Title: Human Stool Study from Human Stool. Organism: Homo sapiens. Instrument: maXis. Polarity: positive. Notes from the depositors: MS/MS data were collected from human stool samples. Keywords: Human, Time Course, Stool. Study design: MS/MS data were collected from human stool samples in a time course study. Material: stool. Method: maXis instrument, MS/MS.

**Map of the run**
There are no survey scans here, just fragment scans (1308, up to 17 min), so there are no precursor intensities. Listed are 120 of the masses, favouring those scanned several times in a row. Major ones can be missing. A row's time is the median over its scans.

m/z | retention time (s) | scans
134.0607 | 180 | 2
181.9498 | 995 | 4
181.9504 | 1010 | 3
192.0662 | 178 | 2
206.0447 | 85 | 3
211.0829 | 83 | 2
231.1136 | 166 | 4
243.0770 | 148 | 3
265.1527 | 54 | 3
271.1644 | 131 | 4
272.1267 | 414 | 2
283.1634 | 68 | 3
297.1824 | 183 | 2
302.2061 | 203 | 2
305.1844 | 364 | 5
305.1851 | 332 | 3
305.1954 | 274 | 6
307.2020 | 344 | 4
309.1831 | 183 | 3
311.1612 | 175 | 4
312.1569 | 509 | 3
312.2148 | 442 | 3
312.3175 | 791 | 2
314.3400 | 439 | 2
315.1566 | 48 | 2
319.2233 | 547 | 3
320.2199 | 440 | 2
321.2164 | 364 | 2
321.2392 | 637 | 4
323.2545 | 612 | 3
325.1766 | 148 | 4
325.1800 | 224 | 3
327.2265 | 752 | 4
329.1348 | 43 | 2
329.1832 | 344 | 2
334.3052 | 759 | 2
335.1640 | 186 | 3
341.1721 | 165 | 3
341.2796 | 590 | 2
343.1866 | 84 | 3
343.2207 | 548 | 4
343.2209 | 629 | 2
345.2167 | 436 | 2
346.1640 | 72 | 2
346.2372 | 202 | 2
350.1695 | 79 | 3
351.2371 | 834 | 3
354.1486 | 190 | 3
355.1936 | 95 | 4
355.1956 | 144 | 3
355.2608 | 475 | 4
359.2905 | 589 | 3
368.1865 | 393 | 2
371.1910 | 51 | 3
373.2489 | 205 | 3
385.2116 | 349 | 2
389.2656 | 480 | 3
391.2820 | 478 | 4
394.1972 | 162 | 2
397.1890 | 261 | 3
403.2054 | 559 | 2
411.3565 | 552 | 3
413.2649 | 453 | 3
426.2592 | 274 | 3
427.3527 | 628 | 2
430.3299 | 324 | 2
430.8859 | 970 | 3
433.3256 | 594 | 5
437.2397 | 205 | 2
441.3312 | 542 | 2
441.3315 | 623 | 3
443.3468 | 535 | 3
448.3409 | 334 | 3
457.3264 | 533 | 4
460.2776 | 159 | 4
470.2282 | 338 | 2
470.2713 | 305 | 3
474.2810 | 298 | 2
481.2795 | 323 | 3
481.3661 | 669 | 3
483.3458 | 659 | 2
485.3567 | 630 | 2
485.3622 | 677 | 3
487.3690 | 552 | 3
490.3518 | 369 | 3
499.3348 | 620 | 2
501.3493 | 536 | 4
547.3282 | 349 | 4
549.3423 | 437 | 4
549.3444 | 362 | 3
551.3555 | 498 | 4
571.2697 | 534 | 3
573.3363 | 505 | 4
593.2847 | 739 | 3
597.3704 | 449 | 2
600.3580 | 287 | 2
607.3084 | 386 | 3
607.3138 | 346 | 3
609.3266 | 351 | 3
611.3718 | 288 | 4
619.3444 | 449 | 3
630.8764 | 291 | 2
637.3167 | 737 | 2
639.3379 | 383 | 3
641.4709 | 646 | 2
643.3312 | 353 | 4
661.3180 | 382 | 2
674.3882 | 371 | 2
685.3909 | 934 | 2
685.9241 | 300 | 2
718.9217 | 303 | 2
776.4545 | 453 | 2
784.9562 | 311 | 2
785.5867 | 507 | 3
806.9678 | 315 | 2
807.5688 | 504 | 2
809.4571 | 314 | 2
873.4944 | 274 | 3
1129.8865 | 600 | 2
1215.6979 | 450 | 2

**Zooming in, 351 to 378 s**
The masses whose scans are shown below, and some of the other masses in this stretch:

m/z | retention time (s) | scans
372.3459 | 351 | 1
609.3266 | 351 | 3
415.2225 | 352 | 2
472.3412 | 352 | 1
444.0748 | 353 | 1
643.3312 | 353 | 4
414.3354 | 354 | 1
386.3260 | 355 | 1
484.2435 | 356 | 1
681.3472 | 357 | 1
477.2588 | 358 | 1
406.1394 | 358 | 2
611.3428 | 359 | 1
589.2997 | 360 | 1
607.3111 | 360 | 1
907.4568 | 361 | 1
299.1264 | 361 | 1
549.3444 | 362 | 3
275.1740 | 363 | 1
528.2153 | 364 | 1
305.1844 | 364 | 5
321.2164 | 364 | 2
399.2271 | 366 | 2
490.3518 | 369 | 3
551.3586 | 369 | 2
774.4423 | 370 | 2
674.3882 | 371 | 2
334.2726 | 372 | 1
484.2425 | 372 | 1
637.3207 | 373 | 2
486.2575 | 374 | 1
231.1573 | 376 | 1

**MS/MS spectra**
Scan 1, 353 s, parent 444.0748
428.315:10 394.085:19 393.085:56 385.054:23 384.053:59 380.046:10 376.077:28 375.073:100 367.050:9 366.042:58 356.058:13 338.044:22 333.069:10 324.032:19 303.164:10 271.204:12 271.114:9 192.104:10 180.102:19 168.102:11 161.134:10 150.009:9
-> Precursor loses C2H4O2 to 384.053. Formula: undetermined. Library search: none.

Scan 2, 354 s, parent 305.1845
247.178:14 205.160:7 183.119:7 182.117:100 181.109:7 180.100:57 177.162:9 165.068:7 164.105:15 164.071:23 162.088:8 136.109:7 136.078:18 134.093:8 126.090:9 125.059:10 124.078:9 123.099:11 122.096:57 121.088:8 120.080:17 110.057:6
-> Candidate ion formulas, none certain: C17H25N2O3+ 0.50. Top candidate: [M+H]+ of C17H24N2O3. Assuming C17H25N2O3+: assigned ions: 247.178 C15H23N2O+, 182.117 C10H16NO2+, 180.100 C10H14NO2+, 177.162 C13H21+, 165.068 C13H9+, 164.105 C10H14NO+, 164.071 C9H10NO2+, 126.090 C7H12NO+, 125.059 C7H9O2+, 122.096 C8H12N+, 120.080 C8H10N+. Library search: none.

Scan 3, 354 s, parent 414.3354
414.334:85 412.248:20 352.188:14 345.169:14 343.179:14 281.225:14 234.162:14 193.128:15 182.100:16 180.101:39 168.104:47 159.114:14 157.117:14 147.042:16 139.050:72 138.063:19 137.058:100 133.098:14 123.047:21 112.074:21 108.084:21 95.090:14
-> Ion formula probably C27H44NO2+. This scan alone may not settle the call. Much of the strong signal is not assigned to this ion.

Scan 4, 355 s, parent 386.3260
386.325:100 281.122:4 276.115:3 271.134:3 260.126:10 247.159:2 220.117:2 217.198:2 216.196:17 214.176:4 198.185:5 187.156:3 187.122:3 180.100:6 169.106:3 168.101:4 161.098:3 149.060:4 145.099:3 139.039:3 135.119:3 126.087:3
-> Ion formula probably C22H44NO4+. This scan alone may not settle the call.

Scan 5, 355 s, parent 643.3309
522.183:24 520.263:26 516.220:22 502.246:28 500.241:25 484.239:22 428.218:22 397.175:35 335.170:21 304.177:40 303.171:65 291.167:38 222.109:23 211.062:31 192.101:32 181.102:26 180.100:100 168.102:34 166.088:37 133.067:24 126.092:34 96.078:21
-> Ion formula probably C28H47N6O11+. This spectrum alone may not be enough to confirm it.
Assigned peaks: 180.100: C10H14NO2+ | 192.101: C11H14NO2+ | 291.167: C16H23N2O3+ | 335.170: C16H23N4O4+ | 428.218: C16H34N3O10+ | 502.246: C21H36N5O9+ | 520.263: C26H38N3O8+

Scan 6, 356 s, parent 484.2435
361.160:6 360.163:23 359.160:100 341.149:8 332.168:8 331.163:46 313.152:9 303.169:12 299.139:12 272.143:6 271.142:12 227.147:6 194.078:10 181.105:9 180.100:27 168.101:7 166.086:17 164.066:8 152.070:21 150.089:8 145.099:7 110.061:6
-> Ion C26H34N3O6+, likely [M+H]+ of C26H33N3O6; structure open. Likely class: Tetrapyrroles and derivatives.
Assigned peaks: 145.099: C11H13+ | 152.070: C8H10NO2+ | 164.066: C4H10N3O4+ | 166.086: C9H12NO2+ | 168.101: C9H14NO2+ | 180.100: C10H14NO2+ | 271.142: C16H19N2O2+ | 299.139: C17H19N2O3+ | 303.169: C17H23N2O3+ | 313.152: C18H21N2O3+ | 331.163: C18H23N2O4+

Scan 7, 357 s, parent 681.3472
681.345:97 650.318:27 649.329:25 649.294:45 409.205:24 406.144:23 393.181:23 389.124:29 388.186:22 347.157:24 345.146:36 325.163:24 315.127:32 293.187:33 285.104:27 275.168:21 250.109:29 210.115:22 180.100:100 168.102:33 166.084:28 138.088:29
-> Formula: undetermined. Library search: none.

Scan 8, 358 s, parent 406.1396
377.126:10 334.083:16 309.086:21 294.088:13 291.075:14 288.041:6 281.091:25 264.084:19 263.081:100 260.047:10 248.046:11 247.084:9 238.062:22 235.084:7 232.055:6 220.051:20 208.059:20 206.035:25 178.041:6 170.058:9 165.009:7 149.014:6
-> Candidate ion formulas, none certain: C19H24N3O5S+ 0.74. Top candidate: [M+H]+ of C19H23N3O5S. Assuming C19H24N3O5S+: fragments: 334.083 C15H16N3O4S+, 309.086 C17H13N2O4+, 294.088 C13H16N3O3S+, 291.075 C17H11N2O3+, 288.041 C13H10N3O3S+, 281.091 C16H13N2O3+, 263.081 C16H11N2O2+, 260.047 C12H10N3O2S+, 248.046 C11H10N3O2S+, 247.084 C16H11N2O+, 235.084 C15H11N2O+, 220.051 C10H10N3OS+, 208.059 C10H10NO4+. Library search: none.

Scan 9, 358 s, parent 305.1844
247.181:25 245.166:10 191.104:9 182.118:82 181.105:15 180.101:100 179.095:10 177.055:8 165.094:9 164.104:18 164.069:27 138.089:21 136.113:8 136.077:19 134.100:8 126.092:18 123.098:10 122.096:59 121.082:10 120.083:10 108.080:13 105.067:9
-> Ion formula probably C17H25N2O3+. May be an in-source fragment.
Assigned peaks: 108.080: C7H10N+ | 122.096: C8H12N+ | 164.069: C9H10NO2+ | 180.101: C10H14NO2+ | 191.104: C12H15O2+ | 247.181: C15H23N2O+ (C2H2O2 lost)

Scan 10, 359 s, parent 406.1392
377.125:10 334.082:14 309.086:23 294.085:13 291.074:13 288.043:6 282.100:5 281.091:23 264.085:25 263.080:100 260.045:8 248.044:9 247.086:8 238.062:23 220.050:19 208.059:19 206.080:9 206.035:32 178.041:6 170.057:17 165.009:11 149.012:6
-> Candidate ion formulas, none certain: C19H24N3O5S+ 0.18. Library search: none.

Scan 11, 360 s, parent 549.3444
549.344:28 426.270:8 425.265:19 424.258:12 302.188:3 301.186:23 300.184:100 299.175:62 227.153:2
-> Ion C32H45N4O4+, likely [M+H]+ of C32H44N4O4; structure open. This scan alone may not settle the call.
Assigned peaks: 300.184: C23H24+• | 425.265: C27H37O4+ | 549.344: C32H45N4O4+ (precursor)

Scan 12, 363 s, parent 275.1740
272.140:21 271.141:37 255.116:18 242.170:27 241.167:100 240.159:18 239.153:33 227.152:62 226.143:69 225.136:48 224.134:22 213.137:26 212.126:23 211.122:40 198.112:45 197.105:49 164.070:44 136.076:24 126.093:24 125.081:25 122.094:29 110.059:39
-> Reads as calcium adduct ion (CaC13H28N2Na+).

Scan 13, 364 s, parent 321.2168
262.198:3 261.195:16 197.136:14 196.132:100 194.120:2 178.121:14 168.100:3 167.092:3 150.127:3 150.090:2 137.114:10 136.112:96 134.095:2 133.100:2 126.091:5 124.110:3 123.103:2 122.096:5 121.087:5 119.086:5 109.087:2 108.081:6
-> Ion formula probably C18H29N2O3+.
Assigned peaks: 108.081: C7H10N+ | 119.086: C9H11+ | 122.096: C8H12N+ | 126.091: C7H12NO+ | 136.112: C9H14N+ | 178.121: C11H16NO+ | 196.132: C11H18NO2+ | 261.195: C16H25N2O+ (C2H4O2 lost)

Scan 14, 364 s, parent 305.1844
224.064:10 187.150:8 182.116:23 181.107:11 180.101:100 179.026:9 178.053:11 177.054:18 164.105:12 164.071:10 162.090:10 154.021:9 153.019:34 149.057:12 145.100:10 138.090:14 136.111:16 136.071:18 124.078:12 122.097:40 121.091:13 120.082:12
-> Low-mass fragments fit 145.100 C11H13+, 136.111 C9H14N+, 122.097 C8H12N+. Formula: undetermined. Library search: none.

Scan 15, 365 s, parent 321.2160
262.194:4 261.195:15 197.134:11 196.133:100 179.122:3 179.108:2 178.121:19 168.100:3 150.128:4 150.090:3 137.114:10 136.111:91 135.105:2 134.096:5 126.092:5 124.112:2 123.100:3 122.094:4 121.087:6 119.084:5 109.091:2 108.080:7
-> Ion formula probably C18H29N2O3+.
Assigned peaks: 108.080: C7H10N+ | 119.084: C9H11+ | 134.096: C9H12N+ | 136.111: C9H14N+ | 178.121: C11H16NO+ | 196.133: C11H18NO2+ | 261.195: C16H25N2O+ (C2H4O2 lost)

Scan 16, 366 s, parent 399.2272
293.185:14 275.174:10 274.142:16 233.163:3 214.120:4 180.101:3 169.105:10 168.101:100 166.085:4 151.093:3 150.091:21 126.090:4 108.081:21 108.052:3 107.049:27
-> Ion C23H31N2O4+, likely [M+H]+ of C23H30N2O4; structure open.
Assigned peaks: 107.049: C7H7O+ | 108.081: C7H10N+ | 150.091: C9H12NO+ | 168.101: C9H14NO2+ | 214.120: C14H16NO+ | 274.142: C16H20NO3+ | 275.174: C16H23N2O2+ | 293.185: C16H25N2O3+

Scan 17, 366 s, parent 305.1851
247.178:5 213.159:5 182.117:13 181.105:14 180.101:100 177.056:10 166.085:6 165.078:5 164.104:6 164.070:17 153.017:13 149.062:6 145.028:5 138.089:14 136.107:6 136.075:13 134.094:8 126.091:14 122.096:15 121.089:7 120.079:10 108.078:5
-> Low-mass fragments fit 136.075 C8H10NO+, 126.091 C7H12NO+, 122.096 C8H12N+. Candidate ion formulas, none certain: C17H25N2O3+ 0.19. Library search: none.

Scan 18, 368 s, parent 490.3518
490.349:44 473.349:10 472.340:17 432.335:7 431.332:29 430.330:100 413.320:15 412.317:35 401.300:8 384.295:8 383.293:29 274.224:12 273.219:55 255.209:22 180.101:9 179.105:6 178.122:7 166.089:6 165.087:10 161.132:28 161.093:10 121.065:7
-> Ion C29H48NO5+, likely [M+H]+ of C29H47NO5; structure open. Likely class: Steroids and steroid derivatives.
Structure candidates for C29H47NO5 [M+H]+, most likely first: 15% CC(=O)OC1CC(CO)CNC12OC1CC3C4CCC5CC(O)CCC5(C)C4CCC3(C)C1C2C (in silico) | 3% CC(=O)OC1CCC2(C)C(CCC3C2CCC2(C)C3CC3OC4(NCC(CO)CC4O)C(C)C32)C1 (in silico) | 82% other
Assigned peaks: 121.065: C8H9O+ | 161.132: C12H17+ | 178.122: C11H16NO+ | 179.105: C11H15O2+ | 180.101: C10H14NO2+ | 255.209: C19H27+ | 273.219: C19H29O+ | 383.293: C26H39O2+ | 401.300: C26H41O3+ (C3H7NO2 lost) | 412.317: C27H42NO2+ (C2H6O3 lost) | 430.330: C27H44NO3+ (C2H4O2 lost) | 472.340: C29H46NO4+ (H2O lost) | 490.349: C29H48NO5+ (precursor)

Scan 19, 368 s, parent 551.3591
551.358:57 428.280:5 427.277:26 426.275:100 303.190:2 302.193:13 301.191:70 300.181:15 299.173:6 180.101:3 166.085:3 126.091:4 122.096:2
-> Ion formula probably C32H47N4O4+.
Assigned peaks: 299.173: C18H23N2O2+ | 300.181: C18H24N2O2+• | 301.191: C18H25N2O2+ | 551.358: C32H47N4O4+ (precursor)

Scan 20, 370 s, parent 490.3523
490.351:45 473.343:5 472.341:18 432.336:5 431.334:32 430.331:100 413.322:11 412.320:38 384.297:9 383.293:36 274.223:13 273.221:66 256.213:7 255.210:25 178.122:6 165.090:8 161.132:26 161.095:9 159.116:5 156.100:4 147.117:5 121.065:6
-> Ion C29H48NO5+, likely [M+H]+ of C29H47NO5; structure open. Likely class: Steroids and steroid derivatives.
Structure candidates for C29H47NO5 [M+H]+, most likely first: 15% CC(=O)OC1CC(CO)CNC12OC1CC3C4CCC5CC(O)CCC5(C)C4CCC3(C)C1C2C (in silico) | 3% CC(=O)OC1CCC2(C)C(CCC3C2CCC2(C)C3CC3OC4(NCC(CO)CC4O)C(C)C32)C1 (in silico) | 82% other
Assigned peaks: 121.065: C8H9O+ | 147.117: C11H15+ | 156.100: C8H14NO2+ | 159.116: C12H15+ | 161.095: C11H13O+ | 161.132: C12H17+ | 165.090: C10H13O2+ | 178.122: C11H16NO+ | 255.210: C19H27+ | 273.221: C19H29O+ | 383.293: C26H39O2+ | 412.320: C27H42NO2+ (C2H6O3 lost) | 430.331: C27H44NO3+ (C2H4O2 lost) | 472.341: C29H46NO4+ (H2O lost) | 490.351: C29H48NO5+ (precursor)

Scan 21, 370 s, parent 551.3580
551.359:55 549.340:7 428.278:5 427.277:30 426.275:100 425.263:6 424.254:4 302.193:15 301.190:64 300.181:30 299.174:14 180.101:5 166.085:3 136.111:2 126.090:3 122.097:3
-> Ion formula probably C32H47N4O4+.
Assigned peaks: 180.101: C10H14NO2+ | 299.174: C18H23N2O2+ | 300.181: C18H24N2O2+• | 301.190: C18H25N2O2+ | 551.359: C32H47N4O4+ (precursor)

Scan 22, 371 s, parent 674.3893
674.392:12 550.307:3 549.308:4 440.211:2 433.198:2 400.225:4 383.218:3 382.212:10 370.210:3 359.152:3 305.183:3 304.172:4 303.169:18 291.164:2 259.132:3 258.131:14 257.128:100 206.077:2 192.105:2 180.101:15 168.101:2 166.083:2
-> Ion C38H52N5O6+, likely [M+H]+ of C38H51N5O6; structure open.
Assigned peaks: 180.101: C10H14NO2+ | 257.128: C15H17N2O2+ | 303.169: C17H23N2O3+ | 549.308: C36H41N2O3+ | 674.392: C38H52N5O6+ (precursor)

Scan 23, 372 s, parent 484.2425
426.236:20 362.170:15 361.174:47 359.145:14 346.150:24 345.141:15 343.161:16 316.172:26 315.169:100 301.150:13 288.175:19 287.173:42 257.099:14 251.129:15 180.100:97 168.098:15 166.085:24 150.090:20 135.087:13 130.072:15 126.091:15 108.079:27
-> Ion formula probably C26H34N3O6+. This scan alone may not settle the call.
Assigned peaks: 108.079: C7H10N+ | 126.091: C7H12NO+ | 150.090: C9H12NO+ | 166.085: C9H12NO2+ | 168.098: C4H14N3O4+ | 180.100: C10H14NO2+ | 251.129: C17H17NO+• | 287.173: C17H23N2O2+ | 315.169: C18H23N2O3+ | 343.161: C19H23N2O4+ | 345.141: C18H21N2O5+ | 346.150: C18H22N2O5+• | 359.145: C20H23O6+ | 361.174: C19H25N2O5+ | 362.170: C18H24N3O5+ | 426.236: C24H32N3O4+ (C2H2O2 lost)

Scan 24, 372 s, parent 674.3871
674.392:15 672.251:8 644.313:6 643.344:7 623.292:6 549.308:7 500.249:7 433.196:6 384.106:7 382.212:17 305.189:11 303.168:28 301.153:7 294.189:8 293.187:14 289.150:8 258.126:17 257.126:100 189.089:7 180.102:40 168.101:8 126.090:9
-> Ion formula probably C38H52N5O6+. This scan alone may not settle the call.
Assigned peaks: 126.090: C7H12NO+ | 168.101: C9H14NO2+ | 189.089: C12H13O2+ | 257.126: C15H17N2O2+ | 258.126: C19H16N+ | 293.187: C21H25O+ | 301.153: C17H21N2O3+ | 303.168: C17H23N2O3+ | 305.189: C22H25O+ | 433.196: C27H29O5+ | 549.308: C36H41N2O3+ | 643.344: C37H47N4O6+ (CH5N lost) | 674.392: C38H52N5O6+ (precursor)

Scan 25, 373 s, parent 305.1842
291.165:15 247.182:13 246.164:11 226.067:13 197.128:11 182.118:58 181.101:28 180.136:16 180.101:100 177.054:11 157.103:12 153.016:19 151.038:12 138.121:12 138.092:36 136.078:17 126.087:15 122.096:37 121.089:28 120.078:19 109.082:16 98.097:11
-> Ion formula probably C17H25N2O3+.

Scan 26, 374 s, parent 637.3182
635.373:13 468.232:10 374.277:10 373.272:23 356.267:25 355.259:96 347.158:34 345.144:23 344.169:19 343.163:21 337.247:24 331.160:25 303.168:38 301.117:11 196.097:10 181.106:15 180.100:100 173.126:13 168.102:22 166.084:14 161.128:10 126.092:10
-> Low-mass fragments fit 126.092 C7H12NO+. Formula: undetermined. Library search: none.

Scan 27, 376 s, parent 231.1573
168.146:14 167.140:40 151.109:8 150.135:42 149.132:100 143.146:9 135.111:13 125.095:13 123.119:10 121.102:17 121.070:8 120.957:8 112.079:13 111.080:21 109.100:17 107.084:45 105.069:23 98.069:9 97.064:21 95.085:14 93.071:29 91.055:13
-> Ion formula probably C12H23O4+. This spectrum alone may not be enough to confirm it.
Structure candidates for C12H22O4 [M+H]+, most likely first: 10% Dodecanedioic acid, O=C(O)CCCCCCCCCCC(=O)O | 90% other
Assigned peaks: 95.085: C7H11+ | 97.064: C6H9O+ | 105.069: C8H9+ | 107.084: C8H11+ | 109.100: C8H13+ | 111.080: C7H11O+ | 125.095: C8H13O+ | 149.132: C11H17+

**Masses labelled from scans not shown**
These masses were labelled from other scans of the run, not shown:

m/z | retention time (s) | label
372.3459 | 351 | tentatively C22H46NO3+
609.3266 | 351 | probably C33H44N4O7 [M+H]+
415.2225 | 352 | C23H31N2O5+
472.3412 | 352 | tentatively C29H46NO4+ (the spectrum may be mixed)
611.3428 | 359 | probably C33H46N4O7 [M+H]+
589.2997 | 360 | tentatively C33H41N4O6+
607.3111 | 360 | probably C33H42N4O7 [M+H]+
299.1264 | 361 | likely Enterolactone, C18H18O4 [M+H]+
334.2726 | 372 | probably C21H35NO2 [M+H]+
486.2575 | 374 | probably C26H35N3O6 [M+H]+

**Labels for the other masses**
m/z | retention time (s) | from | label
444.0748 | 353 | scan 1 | not assigned
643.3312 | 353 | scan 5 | tentatively C28H47N6O11+
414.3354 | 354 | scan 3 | tentatively C27H44NO2+ (the spectrum may be mixed)
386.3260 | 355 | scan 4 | tentatively C22H44NO4+
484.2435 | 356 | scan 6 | probably C26H33N3O6 [M+H]+
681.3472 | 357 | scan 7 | not assigned
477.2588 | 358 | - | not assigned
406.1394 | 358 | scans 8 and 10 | not assigned
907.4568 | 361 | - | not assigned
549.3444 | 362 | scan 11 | probably C32H44N4O4 [M+H]+
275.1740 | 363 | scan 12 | probably a calcium adduct ion
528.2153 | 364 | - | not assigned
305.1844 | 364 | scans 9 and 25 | tentatively C17H25N2O3+
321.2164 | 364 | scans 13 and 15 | tentatively C18H29N2O3+
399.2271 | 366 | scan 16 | probably C23H30N2O4 [M+H]+
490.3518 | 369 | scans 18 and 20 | probably C29H47NO5 [M+H]+
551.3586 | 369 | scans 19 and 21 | tentatively C32H47N4O4+
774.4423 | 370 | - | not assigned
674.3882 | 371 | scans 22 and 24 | probably C38H51N5O6 [M+H]+
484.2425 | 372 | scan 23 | tentatively C26H34N3O6+
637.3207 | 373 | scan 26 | not assigned
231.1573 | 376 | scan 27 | tentatively C12H23O4+